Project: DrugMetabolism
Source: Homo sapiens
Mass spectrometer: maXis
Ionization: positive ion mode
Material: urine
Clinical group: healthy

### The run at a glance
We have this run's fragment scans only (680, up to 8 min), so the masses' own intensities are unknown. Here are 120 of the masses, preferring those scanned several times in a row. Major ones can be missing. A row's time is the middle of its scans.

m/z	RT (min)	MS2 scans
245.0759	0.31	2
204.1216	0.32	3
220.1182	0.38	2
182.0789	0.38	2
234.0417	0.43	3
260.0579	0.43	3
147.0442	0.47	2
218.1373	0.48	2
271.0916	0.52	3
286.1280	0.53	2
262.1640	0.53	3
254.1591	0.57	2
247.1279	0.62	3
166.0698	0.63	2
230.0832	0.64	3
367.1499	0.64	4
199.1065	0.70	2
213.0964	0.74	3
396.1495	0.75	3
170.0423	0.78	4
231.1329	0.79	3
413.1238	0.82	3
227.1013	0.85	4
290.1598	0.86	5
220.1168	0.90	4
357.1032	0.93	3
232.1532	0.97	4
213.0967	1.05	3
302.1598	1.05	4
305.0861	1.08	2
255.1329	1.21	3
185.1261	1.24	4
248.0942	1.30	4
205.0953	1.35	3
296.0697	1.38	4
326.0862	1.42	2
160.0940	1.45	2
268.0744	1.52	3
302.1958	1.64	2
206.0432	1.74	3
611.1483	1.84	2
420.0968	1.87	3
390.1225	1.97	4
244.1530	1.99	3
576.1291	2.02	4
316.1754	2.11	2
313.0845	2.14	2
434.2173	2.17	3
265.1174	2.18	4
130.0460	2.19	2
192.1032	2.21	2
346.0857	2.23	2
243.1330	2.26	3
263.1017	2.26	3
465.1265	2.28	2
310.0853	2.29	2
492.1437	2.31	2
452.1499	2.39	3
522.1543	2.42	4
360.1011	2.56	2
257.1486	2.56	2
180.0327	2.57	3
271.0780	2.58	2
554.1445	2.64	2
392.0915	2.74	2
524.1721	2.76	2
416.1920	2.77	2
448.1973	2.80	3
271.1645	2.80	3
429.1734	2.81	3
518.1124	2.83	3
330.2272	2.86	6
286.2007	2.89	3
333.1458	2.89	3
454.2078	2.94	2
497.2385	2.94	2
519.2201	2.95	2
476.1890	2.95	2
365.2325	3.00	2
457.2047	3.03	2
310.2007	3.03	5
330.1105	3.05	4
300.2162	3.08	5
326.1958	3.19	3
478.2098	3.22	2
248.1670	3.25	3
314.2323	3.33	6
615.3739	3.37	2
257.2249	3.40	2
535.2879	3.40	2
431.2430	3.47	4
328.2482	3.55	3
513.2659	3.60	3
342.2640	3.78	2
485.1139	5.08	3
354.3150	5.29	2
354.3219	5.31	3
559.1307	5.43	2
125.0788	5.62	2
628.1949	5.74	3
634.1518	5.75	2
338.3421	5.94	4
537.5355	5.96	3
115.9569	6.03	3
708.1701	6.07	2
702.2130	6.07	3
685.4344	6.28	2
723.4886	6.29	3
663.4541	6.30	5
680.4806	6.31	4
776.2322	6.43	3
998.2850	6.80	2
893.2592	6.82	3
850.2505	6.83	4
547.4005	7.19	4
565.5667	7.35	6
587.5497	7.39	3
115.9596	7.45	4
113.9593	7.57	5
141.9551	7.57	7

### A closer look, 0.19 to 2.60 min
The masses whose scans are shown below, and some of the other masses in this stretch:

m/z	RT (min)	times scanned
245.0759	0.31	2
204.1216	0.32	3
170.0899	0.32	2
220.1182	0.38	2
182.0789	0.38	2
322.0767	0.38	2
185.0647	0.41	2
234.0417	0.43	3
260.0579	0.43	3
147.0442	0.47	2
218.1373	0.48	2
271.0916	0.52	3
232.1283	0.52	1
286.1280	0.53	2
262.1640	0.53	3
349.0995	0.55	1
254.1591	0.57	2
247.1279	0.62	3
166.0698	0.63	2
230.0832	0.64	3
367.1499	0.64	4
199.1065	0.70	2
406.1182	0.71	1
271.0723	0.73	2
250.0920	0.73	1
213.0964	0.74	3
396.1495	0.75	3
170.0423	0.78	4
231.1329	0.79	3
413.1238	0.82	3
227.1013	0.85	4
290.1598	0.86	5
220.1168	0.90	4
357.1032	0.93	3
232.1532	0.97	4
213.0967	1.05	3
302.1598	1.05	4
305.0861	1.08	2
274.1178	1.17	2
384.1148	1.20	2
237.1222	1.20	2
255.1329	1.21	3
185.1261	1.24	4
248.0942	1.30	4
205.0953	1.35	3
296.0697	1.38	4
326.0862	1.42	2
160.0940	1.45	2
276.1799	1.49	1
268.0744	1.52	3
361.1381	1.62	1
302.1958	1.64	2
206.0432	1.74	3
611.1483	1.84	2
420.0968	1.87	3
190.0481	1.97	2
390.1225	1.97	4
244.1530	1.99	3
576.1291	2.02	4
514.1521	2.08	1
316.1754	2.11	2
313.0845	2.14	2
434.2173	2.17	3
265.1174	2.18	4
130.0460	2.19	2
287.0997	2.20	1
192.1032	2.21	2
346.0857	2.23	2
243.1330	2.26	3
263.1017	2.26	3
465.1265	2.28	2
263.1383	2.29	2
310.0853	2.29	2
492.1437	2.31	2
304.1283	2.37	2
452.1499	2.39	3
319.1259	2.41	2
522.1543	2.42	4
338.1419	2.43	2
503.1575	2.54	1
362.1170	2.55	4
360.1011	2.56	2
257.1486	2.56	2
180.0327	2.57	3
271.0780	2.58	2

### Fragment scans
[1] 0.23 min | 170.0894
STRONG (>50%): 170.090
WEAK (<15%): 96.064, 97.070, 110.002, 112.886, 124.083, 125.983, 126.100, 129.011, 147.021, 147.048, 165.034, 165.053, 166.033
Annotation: Mass differences fit CO2 to 126.100, CH2O2 to 124.083.

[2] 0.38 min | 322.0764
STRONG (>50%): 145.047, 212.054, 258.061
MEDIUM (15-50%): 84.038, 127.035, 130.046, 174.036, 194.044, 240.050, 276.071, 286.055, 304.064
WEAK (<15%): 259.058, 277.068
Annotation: C11H16NO10+; most likely C11H15NO10 as [M+H]+. No structure assigned. Class: Carboxylic acids and derivatives.
Peaks:
  194.044 C9H8NO4+
  212.054 C9H10NO5+
  240.050 C10H10NO6+
  258.061 C10H12NO7+ (loss of CH2O2 + H2O)
  276.071 C10H14NO8+ (loss of CH2O2)
  286.055 C11H12NO8+ (loss of 2 H2O)
  304.064 C11H14NO9+ (loss of H2O)
Possible structures for C11H15NO10 [M+H]+ (probability):
  14% O=C(O)CCC(NC(=O)CC(O)(CC(=O)O)C(=O)O)C(=O)O
  5% O=C(O)CCC(NC(CC(C(=O)O)C(=O)O)C(=O)O)C(=O)O (in silico)
  81% not listed

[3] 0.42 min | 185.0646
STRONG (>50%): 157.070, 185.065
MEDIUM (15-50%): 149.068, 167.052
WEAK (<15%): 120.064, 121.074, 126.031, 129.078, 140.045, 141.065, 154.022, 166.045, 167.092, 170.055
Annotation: Composition C6H9N4O3+; not identified further. Class: Diazines. Possibly formed in the source.
Peaks:
  140.045 C5H6N3O2+ (loss of CH3NO)
  157.070 C5H9N4O2+ (loss of CO)
  185.065 C6H9N4O3+ (precursor)

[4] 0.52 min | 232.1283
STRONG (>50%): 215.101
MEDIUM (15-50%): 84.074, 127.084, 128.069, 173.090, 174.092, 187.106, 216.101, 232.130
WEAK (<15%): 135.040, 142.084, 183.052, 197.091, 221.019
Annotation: Tentatively N-acetylhomocitrulline, CC(=O)NC(CCCCNC(N)=O)C(=O)O (C9H17N3O4, [M+H]+). Class: Carboxylic acids and derivatives.
Peaks:
  127.084 C6H11N2O+
  128.069 C6H10NO2+
  135.040 C3H7N2O4+ (loss of C6H11N)
  173.090 C7H13N2O3+ (loss of C2H5NO)
  187.106 C8H15N2O3+ (loss of CH3NO)
  197.091 C9H13N2O3+ (loss of H2O + NH3)
  215.101 C9H15N2O4+ (loss of NH3)
  232.130 C9H18N3O4+ (precursor)
Possible structures (probability):
  54% N-acetylhomocitrulline, CC(=O)NC(CCCCNC(N)=O)C(=O)O as [M+H]+
  4% N-[4-(2,5-dioxo-1,3-oxazolidin-4-yl)butyl]acetamide, CC(=O)NCCCCC1NC(=O)OC1=O as [M+NH4]+
  3% (5-acetamido-6-amino-6-oxohexyl)carbamic acid, CC(=O)NC(CCCCNC(=O)O)C(N)=O as [M+H]+
  39% not listed

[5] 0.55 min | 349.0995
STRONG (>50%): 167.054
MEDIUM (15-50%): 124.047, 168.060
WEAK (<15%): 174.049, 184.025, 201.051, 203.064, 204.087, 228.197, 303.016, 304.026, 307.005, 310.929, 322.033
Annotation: Likely siloxane background ion.

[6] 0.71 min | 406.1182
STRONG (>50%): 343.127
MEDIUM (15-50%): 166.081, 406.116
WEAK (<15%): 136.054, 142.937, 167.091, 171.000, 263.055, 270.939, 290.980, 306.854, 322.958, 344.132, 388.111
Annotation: Formula candidates: C13H28NO9S2+ 0.32.

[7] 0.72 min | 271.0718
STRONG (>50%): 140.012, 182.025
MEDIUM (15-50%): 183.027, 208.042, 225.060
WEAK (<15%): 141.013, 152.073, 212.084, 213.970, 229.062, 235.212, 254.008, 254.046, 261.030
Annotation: Tentatively 3-(Cystein-S-yl)paracetamol, CC(=O)Nc1ccc(O)c(SCC(N)C(=O)O)c1 (C11H14N2O4S, [M+H]+). Class: Carboxylic acids and derivatives. A better scan would help confirm this.
Peaks:
  182.025 C8H8NO2S+ (loss of C3H7NO2)
  208.042 C10H10NO2S+ (loss of CH5NO2)
  229.062 C9H13N2O3S+ (loss of C2H2O)
  254.046 C11H12NO4S+ (loss of NH3)
Possible structures for C11H14N2O4S [M+H]+ (probability):
  64% 3-(Cystein-S-yl)paracetamol, CC(=O)Nc1ccc(O)c(SCC(N)C(=O)O)c1
  36% not listed

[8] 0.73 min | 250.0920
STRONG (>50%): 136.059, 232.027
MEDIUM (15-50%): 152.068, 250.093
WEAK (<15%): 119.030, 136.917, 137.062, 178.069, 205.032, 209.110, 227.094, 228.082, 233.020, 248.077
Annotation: Composition C10H12N5O3+; not identified further. A better scan would help confirm this.

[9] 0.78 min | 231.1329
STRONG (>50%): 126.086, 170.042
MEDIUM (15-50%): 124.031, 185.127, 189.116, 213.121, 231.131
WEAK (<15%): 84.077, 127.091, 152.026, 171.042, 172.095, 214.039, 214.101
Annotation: Tentative composition C10H19N2O4+. A better scan would help confirm this. Much of the strong signal is not assigned to this ion.

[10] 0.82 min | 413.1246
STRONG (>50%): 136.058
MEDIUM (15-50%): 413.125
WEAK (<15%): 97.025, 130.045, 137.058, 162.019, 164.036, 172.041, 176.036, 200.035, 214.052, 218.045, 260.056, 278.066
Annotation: C15H21N6O6S+; most likely C15H20N6O6S as [M+H]+. No structure assigned. Class: 5'-deoxyribonucleosides.
Peaks:
  172.041 C7H10NO2S+
  413.125 C15H21N6O6S+ (precursor)
Possible structures for C15H20N6O6S [M+H]+ (probability):
  22% CC(=O)NC(CSCC1OC(n2cnc3c(N)ncnc32)C(O)C1O)C(=O)O (in silico)
  78% not listed

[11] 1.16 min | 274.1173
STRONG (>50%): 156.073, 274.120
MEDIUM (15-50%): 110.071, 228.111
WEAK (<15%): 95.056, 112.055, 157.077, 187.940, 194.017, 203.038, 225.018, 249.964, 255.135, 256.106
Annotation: C14H16N3O3+; most likely C14H15N3O3 as [M+H]+. No structure assigned.

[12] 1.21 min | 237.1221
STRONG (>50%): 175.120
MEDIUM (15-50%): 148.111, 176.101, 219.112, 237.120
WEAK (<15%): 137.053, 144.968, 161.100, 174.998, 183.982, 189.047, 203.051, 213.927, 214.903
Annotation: Composition C12H17N2O3+; not identified further.
Peaks:
  148.111 C10H14N+ (loss of C2H3NO3)
  175.120 C11H15N2+ (loss of CH2O3)
  219.112 C12H15N2O2+ (loss of H2O)
  237.120 C12H17N2O3+ (precursor)

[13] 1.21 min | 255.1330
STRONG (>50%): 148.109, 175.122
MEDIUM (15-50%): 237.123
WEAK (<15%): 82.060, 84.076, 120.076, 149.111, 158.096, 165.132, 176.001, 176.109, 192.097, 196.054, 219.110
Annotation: Tentatively pyrraline, NC(CCCCn1c(C=O)ccc1CO)C(=O)O (C12H18N2O4, [M+H]+). Class: Carboxylic acids and derivatives.
Peaks:
  158.096 C11H12N+
  175.122 C11H15N2+ (loss of CH4O4)
  219.110 C12H15N2O2+ (loss of 2 H2O)
  237.123 C12H17N2O3+ (loss of H2O)
Possible structures for C12H18N2O4 [M+H]+ (probability):
  64% pyrraline, NC(CCCCn1c(C=O)ccc1CO)C(=O)O
  3% NCCCCC(C(=O)O)n1c(C=O)ccc1CO (in silico)
  33% not listed

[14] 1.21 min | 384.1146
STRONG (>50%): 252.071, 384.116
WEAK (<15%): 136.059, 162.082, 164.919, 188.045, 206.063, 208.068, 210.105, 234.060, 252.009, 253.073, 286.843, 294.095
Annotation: [M+H]+ of C14H17N5O8. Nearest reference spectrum S-N6-succinyladenosine, c1nc2c(NC(CC(=O)O)C(=O)O)ncnc2n1C1OC(CO)C(O)C1O; the fit is partial, so an isomer is as likely.

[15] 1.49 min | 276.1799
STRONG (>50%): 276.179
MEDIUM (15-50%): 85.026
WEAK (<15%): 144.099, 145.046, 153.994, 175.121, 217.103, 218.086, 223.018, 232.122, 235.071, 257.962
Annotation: Composition C13H26NO5+; not identified further. A better scan would help confirm this.

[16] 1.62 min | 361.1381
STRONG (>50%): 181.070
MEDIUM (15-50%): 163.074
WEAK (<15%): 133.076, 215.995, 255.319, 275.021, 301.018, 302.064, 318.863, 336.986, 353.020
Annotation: Possibly a dimer of the ion at 181.070. Formula candidates: C18H21N2O6+ 0.11.

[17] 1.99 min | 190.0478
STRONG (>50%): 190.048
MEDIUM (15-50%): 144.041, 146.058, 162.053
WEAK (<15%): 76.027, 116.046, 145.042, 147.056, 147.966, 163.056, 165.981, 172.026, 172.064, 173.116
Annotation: C10H8NO3+; most likely C10H7NO3 as [M+H]+. No structure assigned. Class: Quinolines and derivatives.
Peaks:
  146.058 C9H8NO+ (loss of CO2)
  162.053 C9H8NO2+ (loss of CO)
  190.048 C10H8NO3+ (precursor)

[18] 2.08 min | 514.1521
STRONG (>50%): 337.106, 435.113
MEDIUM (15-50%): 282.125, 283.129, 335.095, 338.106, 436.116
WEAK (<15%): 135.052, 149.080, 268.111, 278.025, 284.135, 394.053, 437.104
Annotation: Formula candidates: C26H28NO8S+ 0.21; C22H28NO13+ 0.10.

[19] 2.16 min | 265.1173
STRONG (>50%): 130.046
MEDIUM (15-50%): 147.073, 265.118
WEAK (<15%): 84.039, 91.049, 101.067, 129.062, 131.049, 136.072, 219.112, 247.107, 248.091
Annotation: Phenylacetylglutamine, NC(=O)CCC(NC(=O)Cc1ccccc1)C(=O)O; C13H16N2O4, [M+H]+. No standard was run. Much of the strong signal is not assigned to this ion.

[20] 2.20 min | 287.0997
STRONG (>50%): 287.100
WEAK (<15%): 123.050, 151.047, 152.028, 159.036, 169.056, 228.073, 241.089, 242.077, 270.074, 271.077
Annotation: Elutes with scan 19, and the two masses fit one molecule, C13H16N2O4, as [M+H]+ there and [M+Na]+ here. [M+Na]+ of Phenylacetylglutamine (C13H16N2O4); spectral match. NC(=O)CCC(NC(=O)Cc1ccccc1)C(=O)O. Class: Organic acids and derivatives > Carboxylic acids and derivatives.
Peaks:
  151.047 C5H8N2NaO2+
  270.074 C13H13NNaO4+ (loss of NH3)
  287.100 C13H16N2NaO4+ (precursor)

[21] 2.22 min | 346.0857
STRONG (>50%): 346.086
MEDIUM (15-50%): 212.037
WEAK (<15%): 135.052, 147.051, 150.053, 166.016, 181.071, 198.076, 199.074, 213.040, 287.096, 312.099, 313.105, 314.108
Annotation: C16H16N3O4S+; most likely C16H15N3O4S as [M+H]+. No structure assigned. Class: Benzimidazoles.
Peaks:
  150.053 C8H8NO2+
  166.016 C4H8NO4S+
  198.076 C9H12NO4+
  199.074 C13H11O2+
  212.037 C9H10NO3S+
  312.099 C16H14N3O4+ (loss of H2S)
  346.086 C16H16N3O4S+ (precursor)
Possible structures for C16H15N3O4S [M+H]+ (probability):
  19% COc1c(C(=O)O)cnc(CSc2nc3ccc(O)cc3[nH]2)c1C (in silico)
  81% not listed

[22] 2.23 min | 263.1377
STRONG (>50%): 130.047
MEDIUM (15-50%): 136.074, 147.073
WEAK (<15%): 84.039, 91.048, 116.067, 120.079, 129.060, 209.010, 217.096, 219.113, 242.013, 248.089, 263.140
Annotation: Tentative composition C14H19N2O3+. Much of the strong signal is not assigned to this ion.

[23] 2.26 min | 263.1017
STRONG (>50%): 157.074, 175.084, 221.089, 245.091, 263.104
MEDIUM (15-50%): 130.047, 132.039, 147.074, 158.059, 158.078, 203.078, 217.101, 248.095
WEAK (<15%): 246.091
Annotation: C13H15N2O4+; most likely C13H14N2O4 as [M+H]+. No structure assigned. Class: Indoles and derivatives.
Peaks:
  158.059 C10H8NO+
  175.084 C10H11N2O+ (loss of C3H4O3)
  221.089 C11H13N2O3+ (loss of C2H2O)
  245.091 C13H13N2O3+ (loss of H2O)
  263.104 C13H15N2O4+ (precursor)
Possible structures for C13H14N2O4 [M+H]+ (probability):
  40% CC(=O)N1C(C(=O)O)CC2(O)c3ccccc3NC12
  16% 2-acetamido-3-(2-oxo-1,3-dihydroindol-3-yl)propanoic acid, CC(=O)NC(CC1C(=O)Nc2ccccc21)C(=O)O
  44% not listed

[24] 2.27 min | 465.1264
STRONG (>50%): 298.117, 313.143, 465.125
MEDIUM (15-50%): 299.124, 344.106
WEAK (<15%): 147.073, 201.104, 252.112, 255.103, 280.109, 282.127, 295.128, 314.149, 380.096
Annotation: Formula candidates: C20H25N4O5S2+ 0.09.

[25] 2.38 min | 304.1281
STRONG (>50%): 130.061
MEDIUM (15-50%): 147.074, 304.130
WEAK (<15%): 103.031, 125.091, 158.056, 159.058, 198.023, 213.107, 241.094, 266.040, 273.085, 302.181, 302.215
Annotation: Tentative composition C15H18N3O4+.
Peaks:
  130.061 C4H8N3O2+
  158.056 C5H8N3O3+
  241.094 C14H13N2O2+ (loss of CH5NO2)
  273.085 C14H13N2O4+ (loss of CH5N)
  304.130 C15H18N3O4+ (precursor)
Possible structures for C15H17N3O4 [M+H]+ (probability):
  39% indol-3-ylacetylglutamine, NC(=O)CCC(NC(=O)Cc1c[nH]c2ccccc12)C(=O)O
  61% not listed

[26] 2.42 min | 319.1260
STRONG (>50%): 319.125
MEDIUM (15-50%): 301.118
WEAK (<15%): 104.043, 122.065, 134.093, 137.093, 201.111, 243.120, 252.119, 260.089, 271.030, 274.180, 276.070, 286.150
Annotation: Tentative composition C14H20N2NaO5+. A better scan would help confirm this.

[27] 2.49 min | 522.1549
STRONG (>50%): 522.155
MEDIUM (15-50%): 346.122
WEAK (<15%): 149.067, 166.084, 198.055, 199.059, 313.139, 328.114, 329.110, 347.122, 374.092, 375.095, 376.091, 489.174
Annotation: Tentative composition C23H28N3O9S+.
Peaks:
  166.084 C9H12NO2+
  522.155 C23H28N3O9S+ (precursor)

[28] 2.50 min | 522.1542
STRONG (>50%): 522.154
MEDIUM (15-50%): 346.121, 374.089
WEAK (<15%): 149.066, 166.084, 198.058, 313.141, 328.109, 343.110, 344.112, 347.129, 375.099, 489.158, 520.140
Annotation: Tentative composition C23H28N3O9S+.
Peaks:
  346.121 C17H20N3O3S+
  374.089 C15H20NO8S+
  522.154 C23H28N3O9S+ (precursor)

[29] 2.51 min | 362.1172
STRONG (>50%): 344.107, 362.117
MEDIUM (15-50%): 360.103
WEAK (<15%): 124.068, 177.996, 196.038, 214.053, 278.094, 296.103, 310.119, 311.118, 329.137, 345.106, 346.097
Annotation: Likely 5-hydroxyomeprazole, COc1ccc2nc([S+]([O-])Cc3ncc(CO)c(OC)c3C)[nH]c2c1 (C17H19N3O4S, [M+H]+). Class: Benzimidazoles. A better scan would help confirm this.
Peaks:
  214.053 C9H12NO3S+ from *[S+]([O-])Cc1ncc(CO)c(OC)c1C
  278.094 C13H16N3O2S+ (loss of C4H4O2)
  344.107 C17H18N3O3S+ (loss of H2O)
  362.117 C17H20N3O4S+ (precursor)
Possible structures for C17H19N3O4S [M+H]+ (probability):
  71% 5-hydroxyomeprazole, COc1ccc2nc([S+]([O-])Cc3ncc(CO)c(OC)c3C)[nH]c2c1
  10% COc1ccc2nc([S+]([O-])Cc3c(C)c(OC)c(C)c[n+]3[O-])[nH]c2c1
  19% not listed

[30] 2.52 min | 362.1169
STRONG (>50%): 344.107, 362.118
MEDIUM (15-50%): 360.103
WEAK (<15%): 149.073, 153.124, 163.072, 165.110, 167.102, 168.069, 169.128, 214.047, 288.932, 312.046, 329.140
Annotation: Tentatively 5-hydroxyomeprazole, COc1ccc2nc([S+]([O-])Cc3ncc(CO)c(OC)c3C)[nH]c2c1 (C17H19N3O4S, [M+H]+). Class: Benzimidazoles. A better scan would help confirm this.
Peaks:
  149.073 C5H13N2OS+
  163.072 C5H11N2O4+
  168.069 C5H14NO3S+
  214.047 C12H8NO3+
  344.107 C17H18N3O3S+ (loss of H2O)
  362.118 C17H20N3O4S+ (precursor)
Possible structures for C17H19N3O4S [M+H]+ (probability):
  53% 5-hydroxyomeprazole, COc1ccc2nc([S+]([O-])Cc3ncc(CO)c(OC)c3C)[nH]c2c1
  12% COc1ccc2nc([S+]([O-])Cc3c(C)c(OC)c(C)c[n+]3[O-])[nH]c2c1
  35% not listed

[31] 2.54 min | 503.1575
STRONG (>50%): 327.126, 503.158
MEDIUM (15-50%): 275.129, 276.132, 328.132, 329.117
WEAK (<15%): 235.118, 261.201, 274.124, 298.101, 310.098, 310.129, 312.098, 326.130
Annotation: C25H28ClN2O7+; most likely C25H27ClN2O7 as [M+H]+. No structure assigned.
Peaks:
  274.124 C19H16NO+
  310.098 C19H17ClNO+
  310.129 C15H20NO6+
  312.098 C15H19ClNO4+
  326.130 C20H21ClNO+
  327.126 C19H20ClN2O+
  503.158 C25H28ClN2O7+ (precursor)
Possible structures for C25H27ClN2O7 [M+H]+ (probability):
  53% O=C(O)C1OC(Oc2cnc3c(c2)CCc2cc(Cl)ccc2C3=C2CCNCC2)C(O)C(O)C1O
  47% not listed

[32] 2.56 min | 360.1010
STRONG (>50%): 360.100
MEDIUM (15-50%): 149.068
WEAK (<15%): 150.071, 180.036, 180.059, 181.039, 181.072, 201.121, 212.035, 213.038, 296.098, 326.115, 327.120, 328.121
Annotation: C17H17N3O4S, [M+H]+: Omeprazole sulfide 5-carboxylic acid or an isomer (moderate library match). COc1ccc2[nH]c(SCc3ncc(C(=O)O)c(OC)c3C)nc2c1.
Peaks:
  180.059 C8H10N3S+
  326.115 C17H16N3O4+ (loss of H2S)
  360.100 C17H18N3O4S+ (precursor)

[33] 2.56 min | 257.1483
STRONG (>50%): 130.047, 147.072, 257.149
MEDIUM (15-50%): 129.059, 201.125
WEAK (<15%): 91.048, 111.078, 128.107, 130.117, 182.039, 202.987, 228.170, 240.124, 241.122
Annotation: Composition C12H21N2O4+; not identified further. Much of the strong signal is not assigned to this ion.

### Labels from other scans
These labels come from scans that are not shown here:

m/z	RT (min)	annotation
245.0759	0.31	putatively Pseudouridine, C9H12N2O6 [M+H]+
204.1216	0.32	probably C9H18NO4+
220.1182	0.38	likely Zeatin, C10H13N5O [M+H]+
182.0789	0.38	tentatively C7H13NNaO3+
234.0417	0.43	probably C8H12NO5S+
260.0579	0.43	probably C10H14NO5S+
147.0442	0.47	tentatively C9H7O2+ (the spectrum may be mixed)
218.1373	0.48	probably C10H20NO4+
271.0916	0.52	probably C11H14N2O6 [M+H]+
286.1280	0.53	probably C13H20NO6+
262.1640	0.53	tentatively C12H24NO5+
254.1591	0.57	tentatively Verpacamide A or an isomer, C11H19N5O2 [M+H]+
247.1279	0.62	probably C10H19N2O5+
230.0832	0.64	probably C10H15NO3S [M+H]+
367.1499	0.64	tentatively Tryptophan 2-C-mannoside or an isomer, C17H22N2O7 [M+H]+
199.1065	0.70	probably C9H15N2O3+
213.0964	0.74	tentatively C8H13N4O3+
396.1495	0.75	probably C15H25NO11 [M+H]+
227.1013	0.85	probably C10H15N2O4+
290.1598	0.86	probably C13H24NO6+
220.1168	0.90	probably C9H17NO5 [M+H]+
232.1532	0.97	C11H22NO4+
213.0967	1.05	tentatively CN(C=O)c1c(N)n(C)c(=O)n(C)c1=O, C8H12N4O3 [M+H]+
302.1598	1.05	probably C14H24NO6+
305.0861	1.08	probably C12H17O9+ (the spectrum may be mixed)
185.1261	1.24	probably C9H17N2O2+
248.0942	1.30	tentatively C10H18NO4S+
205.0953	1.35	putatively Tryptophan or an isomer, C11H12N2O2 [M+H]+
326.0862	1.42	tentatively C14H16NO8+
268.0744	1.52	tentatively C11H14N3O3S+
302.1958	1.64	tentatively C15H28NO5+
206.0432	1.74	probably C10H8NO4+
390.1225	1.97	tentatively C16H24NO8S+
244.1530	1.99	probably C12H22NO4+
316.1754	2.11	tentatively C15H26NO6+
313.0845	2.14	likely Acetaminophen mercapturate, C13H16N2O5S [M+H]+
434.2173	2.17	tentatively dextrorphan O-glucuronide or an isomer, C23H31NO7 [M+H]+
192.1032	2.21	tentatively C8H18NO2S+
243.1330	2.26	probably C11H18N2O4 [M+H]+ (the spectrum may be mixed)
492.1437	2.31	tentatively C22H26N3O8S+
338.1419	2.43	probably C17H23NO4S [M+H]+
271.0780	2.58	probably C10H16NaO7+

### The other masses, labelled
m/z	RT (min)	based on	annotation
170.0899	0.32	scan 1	unlabelled
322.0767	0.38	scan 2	probably C11H15NO10 [M+H]+
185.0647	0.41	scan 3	C6H9N4O3+
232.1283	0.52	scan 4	tentatively N-acetylhomocitrulline, C9H17N3O4 [M+H]+
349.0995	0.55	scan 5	probably a siloxane background ion
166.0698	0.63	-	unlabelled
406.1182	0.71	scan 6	unlabelled
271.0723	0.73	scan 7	tentatively 3-(Cystein-S-yl)paracetamol, C11H14N2O4S [M+H]+
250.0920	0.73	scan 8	probably C10H12N5O3+
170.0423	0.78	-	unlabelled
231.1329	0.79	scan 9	tentatively C10H19N2O4+ (the spectrum may be mixed)
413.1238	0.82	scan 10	probably C15H20N6O6S [M+H]+
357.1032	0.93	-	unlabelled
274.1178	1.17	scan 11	probably C14H15N3O3 [M+H]+
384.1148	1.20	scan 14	tentatively S-N6-succinyladenosine or an isomer, C14H17N5O8 [M+H]+
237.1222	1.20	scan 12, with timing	probably [M+H-H2O]+ of the molecule that gives 255.1329 (tentatively pyrraline)
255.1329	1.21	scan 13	tentatively pyrraline, C12H18N2O4 [M+H]+
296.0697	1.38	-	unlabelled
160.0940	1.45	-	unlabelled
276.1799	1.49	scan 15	probably C13H26NO5+
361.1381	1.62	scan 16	unlabelled
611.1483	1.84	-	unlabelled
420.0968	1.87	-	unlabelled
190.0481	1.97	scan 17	probably C10H7NO3 [M+H]+
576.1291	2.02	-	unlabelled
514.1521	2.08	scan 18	unlabelled
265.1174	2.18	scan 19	likely Phenylacetylglutamine, C13H16N2O4 [M+H]+ (the spectrum may be mixed)
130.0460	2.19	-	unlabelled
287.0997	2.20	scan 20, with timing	probably [M+Na]+ of the molecule that gives 265.1174 (likely Phenylacetylglutamine)
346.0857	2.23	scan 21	probably C16H15N3O4S [M+H]+
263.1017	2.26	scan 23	probably C13H14N2O4 [M+H]+
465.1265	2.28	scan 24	unlabelled
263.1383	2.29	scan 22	tentatively C14H19N2O3+ (the spectrum may be mixed)
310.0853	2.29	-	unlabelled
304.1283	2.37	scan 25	tentatively C15H18N3O4+
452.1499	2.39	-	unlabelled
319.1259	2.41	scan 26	tentatively C14H20N2NaO5+
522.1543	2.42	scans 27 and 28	tentatively C23H28N3O9S+
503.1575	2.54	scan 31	probably C25H27ClN2O7 [M+H]+
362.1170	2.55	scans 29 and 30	likely 5-hydroxyomeprazole, C17H19N3O4S [M+H]+
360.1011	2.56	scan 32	tentatively Omeprazole sulfide 5-carboxylic acid or an isomer, C17H17N3O4S [M+H]+
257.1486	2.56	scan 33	probably C12H21N2O4+ (the spectrum may be mixed)
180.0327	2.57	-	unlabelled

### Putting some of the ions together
- At 1.21 min, 2 masses probably come from one molecule, tentatively pyrraline (C12H18N2O4): 255.1329 [M+H]+ and 237.1222 [M+H-H2O]+.
- At 2.18 min, 2 masses probably come from one molecule, likely Phenylacetylglutamine (C13H16N2O4): 265.1174 [M+H]+ and 287.0997 [M+Na]+.